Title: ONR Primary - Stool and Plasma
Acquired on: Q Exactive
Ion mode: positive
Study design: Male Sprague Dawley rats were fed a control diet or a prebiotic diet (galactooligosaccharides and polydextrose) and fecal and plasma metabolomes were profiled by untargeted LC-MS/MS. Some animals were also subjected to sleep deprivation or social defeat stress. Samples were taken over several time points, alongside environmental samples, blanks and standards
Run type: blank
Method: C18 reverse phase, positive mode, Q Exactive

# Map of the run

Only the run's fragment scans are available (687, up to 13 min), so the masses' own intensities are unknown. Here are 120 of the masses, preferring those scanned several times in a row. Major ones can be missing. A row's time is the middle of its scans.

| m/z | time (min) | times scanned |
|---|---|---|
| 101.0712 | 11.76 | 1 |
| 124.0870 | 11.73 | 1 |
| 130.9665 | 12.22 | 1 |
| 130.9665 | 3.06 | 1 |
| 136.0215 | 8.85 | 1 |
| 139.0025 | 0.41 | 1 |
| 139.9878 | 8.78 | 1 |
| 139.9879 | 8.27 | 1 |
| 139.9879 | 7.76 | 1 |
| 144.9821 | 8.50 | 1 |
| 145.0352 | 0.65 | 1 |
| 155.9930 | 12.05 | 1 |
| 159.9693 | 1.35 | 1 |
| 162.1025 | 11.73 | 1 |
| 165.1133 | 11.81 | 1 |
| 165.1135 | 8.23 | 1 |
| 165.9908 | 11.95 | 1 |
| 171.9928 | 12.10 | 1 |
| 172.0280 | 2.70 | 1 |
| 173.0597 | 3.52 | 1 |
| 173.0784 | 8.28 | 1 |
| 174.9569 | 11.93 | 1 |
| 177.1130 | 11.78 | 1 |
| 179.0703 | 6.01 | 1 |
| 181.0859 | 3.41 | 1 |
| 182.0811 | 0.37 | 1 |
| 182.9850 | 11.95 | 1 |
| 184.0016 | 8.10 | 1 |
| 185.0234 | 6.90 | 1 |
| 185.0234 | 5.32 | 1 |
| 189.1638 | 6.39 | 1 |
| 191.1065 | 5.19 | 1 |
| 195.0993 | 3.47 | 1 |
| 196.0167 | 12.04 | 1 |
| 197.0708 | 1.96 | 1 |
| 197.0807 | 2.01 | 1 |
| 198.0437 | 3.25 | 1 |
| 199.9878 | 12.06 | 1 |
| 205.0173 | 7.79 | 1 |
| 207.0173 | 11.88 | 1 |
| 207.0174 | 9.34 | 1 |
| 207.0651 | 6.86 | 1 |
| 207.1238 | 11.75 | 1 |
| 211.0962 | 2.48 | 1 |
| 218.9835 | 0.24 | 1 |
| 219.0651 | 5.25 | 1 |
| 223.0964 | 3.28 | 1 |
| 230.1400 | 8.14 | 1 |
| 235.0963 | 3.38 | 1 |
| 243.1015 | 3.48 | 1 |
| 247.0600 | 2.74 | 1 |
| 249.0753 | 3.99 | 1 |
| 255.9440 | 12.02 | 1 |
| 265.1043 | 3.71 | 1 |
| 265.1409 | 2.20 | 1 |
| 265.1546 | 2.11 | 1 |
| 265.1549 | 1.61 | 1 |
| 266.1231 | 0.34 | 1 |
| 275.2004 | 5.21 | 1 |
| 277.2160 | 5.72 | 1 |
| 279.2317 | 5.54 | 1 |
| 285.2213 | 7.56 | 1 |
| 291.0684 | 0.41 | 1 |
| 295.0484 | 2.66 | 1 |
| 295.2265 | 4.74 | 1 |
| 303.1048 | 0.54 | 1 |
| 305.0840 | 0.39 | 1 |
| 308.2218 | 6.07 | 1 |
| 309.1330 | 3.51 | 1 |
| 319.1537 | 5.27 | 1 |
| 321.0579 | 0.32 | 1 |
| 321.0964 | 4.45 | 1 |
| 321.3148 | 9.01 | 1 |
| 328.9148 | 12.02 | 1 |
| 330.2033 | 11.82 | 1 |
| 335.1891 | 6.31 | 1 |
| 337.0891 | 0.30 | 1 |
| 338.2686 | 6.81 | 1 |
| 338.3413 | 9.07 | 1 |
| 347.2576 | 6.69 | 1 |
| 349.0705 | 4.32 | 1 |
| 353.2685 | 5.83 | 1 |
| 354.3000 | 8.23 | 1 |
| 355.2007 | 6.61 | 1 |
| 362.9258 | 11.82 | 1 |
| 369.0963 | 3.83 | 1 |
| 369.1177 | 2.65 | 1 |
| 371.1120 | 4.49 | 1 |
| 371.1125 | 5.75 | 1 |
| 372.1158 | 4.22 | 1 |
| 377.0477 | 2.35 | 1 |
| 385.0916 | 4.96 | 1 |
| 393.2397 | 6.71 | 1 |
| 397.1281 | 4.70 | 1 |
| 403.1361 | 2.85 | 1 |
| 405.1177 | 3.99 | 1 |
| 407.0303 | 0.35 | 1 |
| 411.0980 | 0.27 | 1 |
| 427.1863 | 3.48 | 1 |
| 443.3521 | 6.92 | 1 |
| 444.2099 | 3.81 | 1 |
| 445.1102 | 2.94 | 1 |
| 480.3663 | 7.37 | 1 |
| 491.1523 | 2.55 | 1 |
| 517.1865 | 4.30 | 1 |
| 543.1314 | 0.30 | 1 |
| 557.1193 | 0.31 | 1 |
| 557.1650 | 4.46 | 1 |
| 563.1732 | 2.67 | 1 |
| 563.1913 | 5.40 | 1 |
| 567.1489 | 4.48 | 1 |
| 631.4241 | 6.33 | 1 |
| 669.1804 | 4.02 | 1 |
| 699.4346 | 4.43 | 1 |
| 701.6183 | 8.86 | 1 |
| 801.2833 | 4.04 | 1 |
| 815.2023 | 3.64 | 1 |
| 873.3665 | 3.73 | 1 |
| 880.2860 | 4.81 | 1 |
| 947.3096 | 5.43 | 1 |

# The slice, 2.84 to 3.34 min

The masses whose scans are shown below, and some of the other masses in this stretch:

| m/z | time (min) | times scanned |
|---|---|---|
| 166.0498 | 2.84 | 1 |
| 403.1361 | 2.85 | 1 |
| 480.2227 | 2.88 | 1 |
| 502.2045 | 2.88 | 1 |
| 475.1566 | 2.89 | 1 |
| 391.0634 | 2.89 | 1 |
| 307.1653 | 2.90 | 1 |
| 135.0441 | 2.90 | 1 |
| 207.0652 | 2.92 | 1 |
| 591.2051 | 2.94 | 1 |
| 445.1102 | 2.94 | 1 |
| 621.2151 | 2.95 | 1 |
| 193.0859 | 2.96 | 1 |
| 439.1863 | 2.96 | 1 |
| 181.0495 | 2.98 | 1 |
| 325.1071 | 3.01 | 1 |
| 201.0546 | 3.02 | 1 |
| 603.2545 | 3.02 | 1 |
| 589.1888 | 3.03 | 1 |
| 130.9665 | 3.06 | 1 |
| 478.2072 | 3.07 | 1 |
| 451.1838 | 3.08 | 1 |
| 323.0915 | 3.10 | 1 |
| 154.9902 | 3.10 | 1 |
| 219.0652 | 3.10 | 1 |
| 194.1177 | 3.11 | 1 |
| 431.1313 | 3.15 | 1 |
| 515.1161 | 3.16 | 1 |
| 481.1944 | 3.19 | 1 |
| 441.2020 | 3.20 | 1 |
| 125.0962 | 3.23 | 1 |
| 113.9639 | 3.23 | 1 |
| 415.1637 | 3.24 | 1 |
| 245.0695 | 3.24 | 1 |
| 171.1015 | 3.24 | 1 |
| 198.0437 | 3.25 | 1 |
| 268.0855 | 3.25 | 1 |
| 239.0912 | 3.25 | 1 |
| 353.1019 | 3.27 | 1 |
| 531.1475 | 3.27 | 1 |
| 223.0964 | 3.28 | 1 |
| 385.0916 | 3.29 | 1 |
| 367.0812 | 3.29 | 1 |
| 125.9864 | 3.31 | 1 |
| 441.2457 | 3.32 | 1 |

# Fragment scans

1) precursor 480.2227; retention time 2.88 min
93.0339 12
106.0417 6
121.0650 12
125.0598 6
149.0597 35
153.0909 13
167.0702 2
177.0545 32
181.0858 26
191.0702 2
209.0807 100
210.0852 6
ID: Ion C24H34NO9+, likely [M+NH4]+ of C24H30O9; structure open.
Annotated peaks: 209.0807 C11H13O4+; 181.0858 C10H13O3+; 177.0545 C10H9O3+; 153.0909 C9H13O2+; 149.0597 C9H9O2+; 125.0598 C7H9O2+; 121.0650 C8H9O+; 93.0339 C6H5O+

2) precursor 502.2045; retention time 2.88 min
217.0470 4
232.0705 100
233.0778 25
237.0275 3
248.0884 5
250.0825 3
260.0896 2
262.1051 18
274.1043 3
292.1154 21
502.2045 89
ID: Ion C24H33NNaO9+, likely [M+Na]+ of C24H33NO9; structure open.
Annotated peaks: 502.2045 precursor; 292.1154 C13H19NNaO5+; 262.1051 C12H17NNaO4+; 233.0778 C11H14NaO4+; 232.0705 C11H13NaO4+•; 217.0470 C10H10NaO4+
Structure candidates for C24H33NO9 [M+Na]+, most likely first: COc1cc(C(NCCO)C(CO)Oc2c(OC)cc(C=CCO)cc2OC)cc(OC)c1O (in silico), p=20%; other, p=80%

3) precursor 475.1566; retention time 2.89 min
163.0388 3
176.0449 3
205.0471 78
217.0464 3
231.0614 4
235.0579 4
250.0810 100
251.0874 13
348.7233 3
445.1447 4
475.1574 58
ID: Ion C22H28NaO10+, likely [M+Na]+ of C22H28O10; structure open.
Annotated peaks: 475.1574 precursor; 250.0810 C11H15NaO5+•; 235.0579 C10H12NaO5+; 205.0471 C9H10NaO4+

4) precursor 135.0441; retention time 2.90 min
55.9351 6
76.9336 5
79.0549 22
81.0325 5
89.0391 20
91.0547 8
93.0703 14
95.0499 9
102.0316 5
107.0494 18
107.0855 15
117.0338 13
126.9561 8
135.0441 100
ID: Ion C8H7O2+, likely [M+H]+ of C8H6O2; structure open.
Annotated peaks: 135.0441 precursor; 117.0338 C8H5O+; 107.0494 C7H7O+; 91.0547 C7H7+; 89.0391 C7H5+; 79.0549 C6H7+
Structure candidates for C8H6O2 [M+H]+, most likely first: Phthalide, O=C1OCc2ccccc21, p=5%; cycloocta-2,5,7-triene-1,4-dione, O=c1ccccc(=O)cc1, p=5%; 4H-1-benzofuran-2-one, O=C1C=C2CC=CC=C2O1, p=4%; Phthalaldehyde, O=Cc1ccccc1C=O, p=3%; other, p=83%

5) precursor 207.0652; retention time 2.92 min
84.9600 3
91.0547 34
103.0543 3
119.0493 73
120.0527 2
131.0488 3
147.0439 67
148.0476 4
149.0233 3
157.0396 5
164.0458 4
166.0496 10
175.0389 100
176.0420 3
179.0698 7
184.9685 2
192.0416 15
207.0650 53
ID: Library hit: Sinapic acid; C11H12O5; [M+H-H2O]+; COc1cc(C=CC(=O)O)cc(OC)c1O. Belongs to Cinnamic acids and derivatives.
Annotated peaks: 207.0650 precursor; 192.0416 C10H8O4+•; 179.0698 C10H11O3+; 175.0389 C10H7O3+; 149.0233 C8H5O3+; 147.0439 C9H7O2+ coumaroyl acylium; 119.0493 C8H7O+; 103.0543 C8H7+; 91.0547 C7H7+ benzyl/tropylium

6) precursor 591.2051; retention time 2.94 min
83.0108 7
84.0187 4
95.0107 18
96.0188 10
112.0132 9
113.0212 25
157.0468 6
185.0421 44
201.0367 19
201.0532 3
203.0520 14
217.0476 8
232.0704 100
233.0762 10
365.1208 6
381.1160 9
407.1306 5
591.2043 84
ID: Ion C27H36NaO13+, likely [M+Na]+ of C27H36O13; structure open.
Annotated peaks: 591.2043 precursor; 407.1306 C18H24NaO9+; 381.1160 C16H22NaO9+; 365.1208 C16H22NaO8+; 232.0704 C11H13NaO4+•; 217.0476 C10H10NaO4+; 203.0520 C6H12NaO6+; 201.0367 C6H10NaO6+; 185.0421 C6H10NaO5+; 157.0468 C5H10NaO4+; 113.0212 C3H6NaO3+; 95.0107 C3H4NaO2+; 83.0108 C2H4NaO2+
Structure candidates for C27H36O13 [M+Na]+, most likely first: Citrusin B, COc1cc(C(O)C(CO)Oc2c(OC)cc(C=CCO)cc2OC)ccc1OC1OC(CO)C(O)C(O)C1O, p=6%; COc1cc(C(O)C(COC2OC(CO)C(O)C(O)C2O)Oc2c(OC)cc(C=CCO)cc2OC)ccc1O, p=5%; Guaiacylglycerol beta-sinapyl ether 7-O-glucoside, COc1cc(C(OC2OC(CO)C(O)C(O)C2O)C(CO)Oc2c(OC)cc(C=CCO)cc2OC)ccc1O, p=5%; other, p=84%

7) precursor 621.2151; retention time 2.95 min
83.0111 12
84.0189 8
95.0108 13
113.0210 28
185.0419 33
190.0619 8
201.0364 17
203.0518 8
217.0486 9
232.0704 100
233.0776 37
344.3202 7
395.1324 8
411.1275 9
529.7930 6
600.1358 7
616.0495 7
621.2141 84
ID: Tentatively COc1cc(C(O)C(COC2OC(CO)C(O)C(O)C2O)Oc2c(OC)cc(C=CCO)cc2OC)cc(OC)c1O or a related isomer (C28H38O14, [M+Na]+).
Annotated peaks: 621.2141 precursor; 411.1275 C17H24NaO10+; 395.1324 C17H24NaO9+; 232.0704 C11H13NaO4+•; 201.0364 C6H10NaO6+; 185.0419 C6H10NaO5+; 113.0210 C3H6NaO3+; 95.0108 C3H4NaO2+; 83.0111 C2H4NaO2+
Structure candidates for C28H38O14 [M+Na]+, most likely first: COc1cc(C(O)C(COC2OC(CO)C(O)C(O)C2O)Oc2c(OC)cc(C=CCO)cc2OC)cc(OC)c1O, p=12%; COc1cc(C(O)C(COC2C(O)OC(CO)C(O)C2O)Oc2c(OC)cc(C=CCO)cc2OC)cc(OC)c1O, p=4%; COc1cc(C(OC2OC(CO)C(O)C(O)C2O)C(CO)Oc2c(OC)cc(C=CCO)cc2OC)cc(OC)c1O, p=4%; other, p=80%

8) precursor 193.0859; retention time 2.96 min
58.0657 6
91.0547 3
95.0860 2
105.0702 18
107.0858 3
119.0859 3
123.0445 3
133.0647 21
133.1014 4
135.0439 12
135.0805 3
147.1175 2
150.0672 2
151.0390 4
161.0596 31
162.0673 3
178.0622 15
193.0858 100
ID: Composition C11H13O3+; not identified further. A better scan would help confirm this.
Annotated peaks: 193.0858 precursor; 178.0622 C10H10O3+•; 161.0596 C10H9O2+; 151.0390 C8H7O3+; 135.0805 C9H11O+; 135.0439 C8H7O2+; 133.0647 C9H9O+; 123.0445 C7H7O2+; 119.0859 C9H11+; 107.0858 C8H11+; 105.0702 C8H9+; 95.0860 C7H11+; 91.0547 C7H7+

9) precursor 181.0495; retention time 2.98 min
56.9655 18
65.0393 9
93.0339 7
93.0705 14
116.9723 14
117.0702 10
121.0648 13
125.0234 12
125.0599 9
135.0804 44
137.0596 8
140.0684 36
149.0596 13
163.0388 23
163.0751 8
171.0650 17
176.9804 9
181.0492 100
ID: Ion C9H9O4+, likely [M+H]+ of C9H8O4; structure open.

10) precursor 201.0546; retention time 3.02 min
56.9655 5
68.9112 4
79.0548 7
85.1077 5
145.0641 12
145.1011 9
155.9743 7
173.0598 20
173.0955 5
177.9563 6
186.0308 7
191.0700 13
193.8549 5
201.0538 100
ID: Tentative composition C12H9O3+.

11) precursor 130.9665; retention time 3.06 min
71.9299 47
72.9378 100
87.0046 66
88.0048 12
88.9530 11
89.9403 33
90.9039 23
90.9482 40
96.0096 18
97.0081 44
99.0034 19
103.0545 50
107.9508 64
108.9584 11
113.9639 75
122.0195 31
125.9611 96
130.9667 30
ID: Reads as iron adduct ion (FeC2H5NO2+).

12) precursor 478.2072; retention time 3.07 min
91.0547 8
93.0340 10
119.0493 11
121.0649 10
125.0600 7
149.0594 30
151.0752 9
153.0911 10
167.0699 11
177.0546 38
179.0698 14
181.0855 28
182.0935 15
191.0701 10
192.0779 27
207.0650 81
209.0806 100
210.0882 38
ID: Tentative composition C24H32NO9+.
Annotated peaks: 210.0882 C11H14O4+•; 209.0806 C11H13O4+; 207.0650 C11H11O4+; 192.0779 C11H12O3+•; 191.0701 C11H11O3+; 182.0935 C10H14O3+•; 181.0855 C10H13O3+; 179.0698 C10H11O3+; 177.0546 C10H9O3+; 167.0699 C9H11O3+; 153.0911 C9H13O2+; 151.0752 C9H11O2+; 149.0594 C9H9O2+; 125.0600 C7H9O2+; 121.0649 C8H9O+; 119.0493 C8H7O+; 93.0340 C6H5O+; 91.0547 C7H7+

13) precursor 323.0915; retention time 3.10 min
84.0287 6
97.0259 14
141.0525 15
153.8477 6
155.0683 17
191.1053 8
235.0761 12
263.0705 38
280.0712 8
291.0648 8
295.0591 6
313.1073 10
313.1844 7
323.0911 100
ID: Ion C19H15O5+, likely [M+H]+ of C19H14O5; structure open.

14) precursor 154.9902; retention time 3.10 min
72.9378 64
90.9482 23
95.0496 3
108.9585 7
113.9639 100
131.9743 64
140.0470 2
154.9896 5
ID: Reads as inorganic or metal-containing ion.

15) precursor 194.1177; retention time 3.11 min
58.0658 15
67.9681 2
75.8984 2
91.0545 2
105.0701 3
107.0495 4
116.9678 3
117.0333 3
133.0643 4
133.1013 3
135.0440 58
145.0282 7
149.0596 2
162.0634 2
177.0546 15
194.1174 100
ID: Tentative composition C11H16NO2+.
Annotated peaks: 194.1174 precursor; 135.0440 C8H7O2+; 133.1013 C10H13+; 133.0643 C9H9O+; 117.0333 C8H5O+; 107.0495 C7H7O+; 105.0701 C8H9+; 58.0658 C3H8N+
Structure candidates for C11H16NO2 [M]+, most likely first: (4-carboxyphenyl)methyl-trimethylazanium, C[N+](C)(C)Cc1ccc(C(=O)O)cc1, p=16%; other, p=84%

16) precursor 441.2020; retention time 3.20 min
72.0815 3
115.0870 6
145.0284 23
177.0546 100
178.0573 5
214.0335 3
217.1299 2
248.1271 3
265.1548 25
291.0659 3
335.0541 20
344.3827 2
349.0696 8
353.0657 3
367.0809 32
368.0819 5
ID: Tentative composition C24H29N2O6+. The call may need more than this one scan.
Annotated peaks: 265.1548 C14H21N2O3+; 177.0546 C10H9O3+; 145.0284 C9H5O2+; 115.0870 C5H11N2O+
Structure candidates for C24H28N2O6 [M+H]+, most likely first: Diferuloyl putrescine, COc1cc(C=CC(=O)NCCCCNC(=O)C=Cc2ccc(O)c(OC)c2)ccc1O, p=31%; COc1cc(C=CC(=O)N(CCCCN)C(=O)C=Cc2ccc(O)c(OC)c2)ccc1O, p=3%; other, p=66%

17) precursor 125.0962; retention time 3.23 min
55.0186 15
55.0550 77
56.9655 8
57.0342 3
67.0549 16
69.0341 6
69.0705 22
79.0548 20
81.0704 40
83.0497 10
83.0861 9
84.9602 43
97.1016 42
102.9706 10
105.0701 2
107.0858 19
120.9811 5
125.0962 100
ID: Ion C8H13O+, likely [M+H]+ of C8H12O; structure open.
Annotated peaks: 125.0962 precursor; 107.0858 C8H11+; 97.1016 C7H13+; 83.0861 C6H11+; 83.0497 C5H7O+; 81.0704 C6H9+; 79.0548 C6H7+; 69.0705 C5H9+; 69.0341 C4H5O+; 67.0549 C5H7+; 57.0342 C3H5O+; 55.0550 C4H7+; 55.0186 C3H3O+

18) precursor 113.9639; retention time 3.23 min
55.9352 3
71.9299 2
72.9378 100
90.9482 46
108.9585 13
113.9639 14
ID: Reads as iron adduct ion (FeC2H4NO+).

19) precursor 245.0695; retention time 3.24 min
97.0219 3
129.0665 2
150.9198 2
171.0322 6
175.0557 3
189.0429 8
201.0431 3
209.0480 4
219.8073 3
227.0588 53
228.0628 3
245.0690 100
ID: Reads as metal adduct ion.

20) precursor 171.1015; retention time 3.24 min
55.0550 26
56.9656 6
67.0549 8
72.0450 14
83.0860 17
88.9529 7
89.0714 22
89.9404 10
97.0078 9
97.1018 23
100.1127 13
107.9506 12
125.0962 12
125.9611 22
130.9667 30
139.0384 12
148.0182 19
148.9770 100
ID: Composition C9H15O3+; not identified further. Some main peaks are unassigned, so the spectrum may be mixed.

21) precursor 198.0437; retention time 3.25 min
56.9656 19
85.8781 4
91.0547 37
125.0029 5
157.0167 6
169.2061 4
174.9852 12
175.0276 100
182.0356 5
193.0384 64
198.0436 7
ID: Reads as metal adduct ion.

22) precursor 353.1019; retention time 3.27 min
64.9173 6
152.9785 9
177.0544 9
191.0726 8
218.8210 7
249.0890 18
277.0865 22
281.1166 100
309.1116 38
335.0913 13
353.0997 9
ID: Ion C20H17O6+, likely [M+H]+ of C20H16O6; structure open.
Annotated peaks: 353.0997 precursor; 335.0913 C20H15O5+; 309.1116 C19H17O4+; 281.1166 C18H17O3+; 277.0865 C18H13O3+; 177.0544 C10H9O3+

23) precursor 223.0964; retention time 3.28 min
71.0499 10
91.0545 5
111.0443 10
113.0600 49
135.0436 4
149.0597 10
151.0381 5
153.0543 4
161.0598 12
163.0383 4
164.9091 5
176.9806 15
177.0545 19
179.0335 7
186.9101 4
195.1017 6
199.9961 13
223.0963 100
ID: Ion C12H15O4+, likely [M+H]+ of C12H14O4; structure open.
Annotated peaks: 223.0963 precursor; 195.1017 C11H15O3+; 179.0335 C9H7O4+; 177.0545 C10H9O3+; 163.0383 C9H7O3+; 161.0598 C10H9O2+; 153.0543 C8H9O3+; 149.0597 C9H9O2+; 135.0436 C8H7O2+; 113.0600 C6H9O2+; 111.0443 C6H7O2+; 91.0545 C7H7+; 71.0499 C4H7O+

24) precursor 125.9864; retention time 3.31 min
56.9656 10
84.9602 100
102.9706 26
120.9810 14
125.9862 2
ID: Reads as calcium adduct ion (CaC3H4NO2+).

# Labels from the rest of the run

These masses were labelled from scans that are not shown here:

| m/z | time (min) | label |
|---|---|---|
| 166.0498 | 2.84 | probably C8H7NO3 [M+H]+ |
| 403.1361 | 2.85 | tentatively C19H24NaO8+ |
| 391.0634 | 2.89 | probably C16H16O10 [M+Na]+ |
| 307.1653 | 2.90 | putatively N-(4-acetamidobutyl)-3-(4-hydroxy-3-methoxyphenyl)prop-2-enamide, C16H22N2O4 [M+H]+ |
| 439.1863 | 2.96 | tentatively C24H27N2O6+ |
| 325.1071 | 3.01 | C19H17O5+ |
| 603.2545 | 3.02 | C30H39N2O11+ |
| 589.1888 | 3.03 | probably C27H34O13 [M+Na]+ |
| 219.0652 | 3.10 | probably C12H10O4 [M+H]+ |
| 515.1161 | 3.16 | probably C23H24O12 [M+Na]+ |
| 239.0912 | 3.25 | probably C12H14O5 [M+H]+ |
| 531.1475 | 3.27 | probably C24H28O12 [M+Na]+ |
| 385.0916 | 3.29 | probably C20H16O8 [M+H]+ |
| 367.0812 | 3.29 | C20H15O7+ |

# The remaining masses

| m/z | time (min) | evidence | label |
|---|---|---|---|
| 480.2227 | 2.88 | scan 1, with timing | probably [M+H]+ of the molecule that gives 502.2045 (C24H33NO9) |
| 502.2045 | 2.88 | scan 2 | probably C24H33NO9 [M+Na]+ |
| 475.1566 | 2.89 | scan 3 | probably C22H28O10 [M+Na]+ |
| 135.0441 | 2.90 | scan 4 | probably C8H6O2 [M+H]+ |
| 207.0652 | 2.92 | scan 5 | putatively Sinapic acid, C11H12O5 [M+H-H2O]+ |
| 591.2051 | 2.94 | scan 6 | probably C27H36O13 [M+Na]+ |
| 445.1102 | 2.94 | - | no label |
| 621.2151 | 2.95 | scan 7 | tentatively COc1cc(C(O)C(COC2OC(CO)C(O)C(O)C2O)Oc2c(OC)cc(C=CCO)cc2OC)cc(OC)c1O or an isomer, C28H38O14 [M+Na]+ |
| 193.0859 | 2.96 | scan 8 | probably C11H13O3+ |
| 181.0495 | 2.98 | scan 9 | probably C9H8O4 [M+H]+ |
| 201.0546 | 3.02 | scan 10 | tentatively C12H9O3+ |
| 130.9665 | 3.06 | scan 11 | probably an iron adduct ion |
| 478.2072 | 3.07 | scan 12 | tentatively C24H32NO9+ |
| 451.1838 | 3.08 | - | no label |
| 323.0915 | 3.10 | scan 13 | probably C19H14O5 [M+H]+ |
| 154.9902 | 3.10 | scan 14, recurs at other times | probably an inorganic or metal-containing ion (perhaps background, or a peak's tail) |
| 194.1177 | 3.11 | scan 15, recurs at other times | tentatively C11H16NO2+ (perhaps background, or a peak's tail) |
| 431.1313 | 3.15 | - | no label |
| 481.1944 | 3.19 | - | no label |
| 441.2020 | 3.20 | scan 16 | tentatively C24H29N2O6+ |
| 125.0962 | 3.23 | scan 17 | probably C8H12O [M+H]+ |
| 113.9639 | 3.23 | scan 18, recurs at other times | probably an iron adduct ion (perhaps background, or a peak's tail) |
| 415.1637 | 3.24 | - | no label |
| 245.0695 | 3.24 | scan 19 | probably a metal adduct ion |
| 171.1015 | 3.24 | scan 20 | probably C9H15O3+ (the spectrum may be mixed) |
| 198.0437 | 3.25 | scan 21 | probably a metal adduct ion |
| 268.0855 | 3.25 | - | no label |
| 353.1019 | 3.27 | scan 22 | probably C20H16O6 [M+H]+ |
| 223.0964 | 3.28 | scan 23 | probably C12H14O4 [M+H]+ |
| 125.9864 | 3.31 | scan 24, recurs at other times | probably a calcium adduct ion (perhaps background, or a peak's tail) |
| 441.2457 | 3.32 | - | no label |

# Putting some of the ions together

- At 2.88 min, 2 masses probably come from one molecule, C24H33NO9: 502.2045 [M+Na]+ and 480.2227 [M+H]+.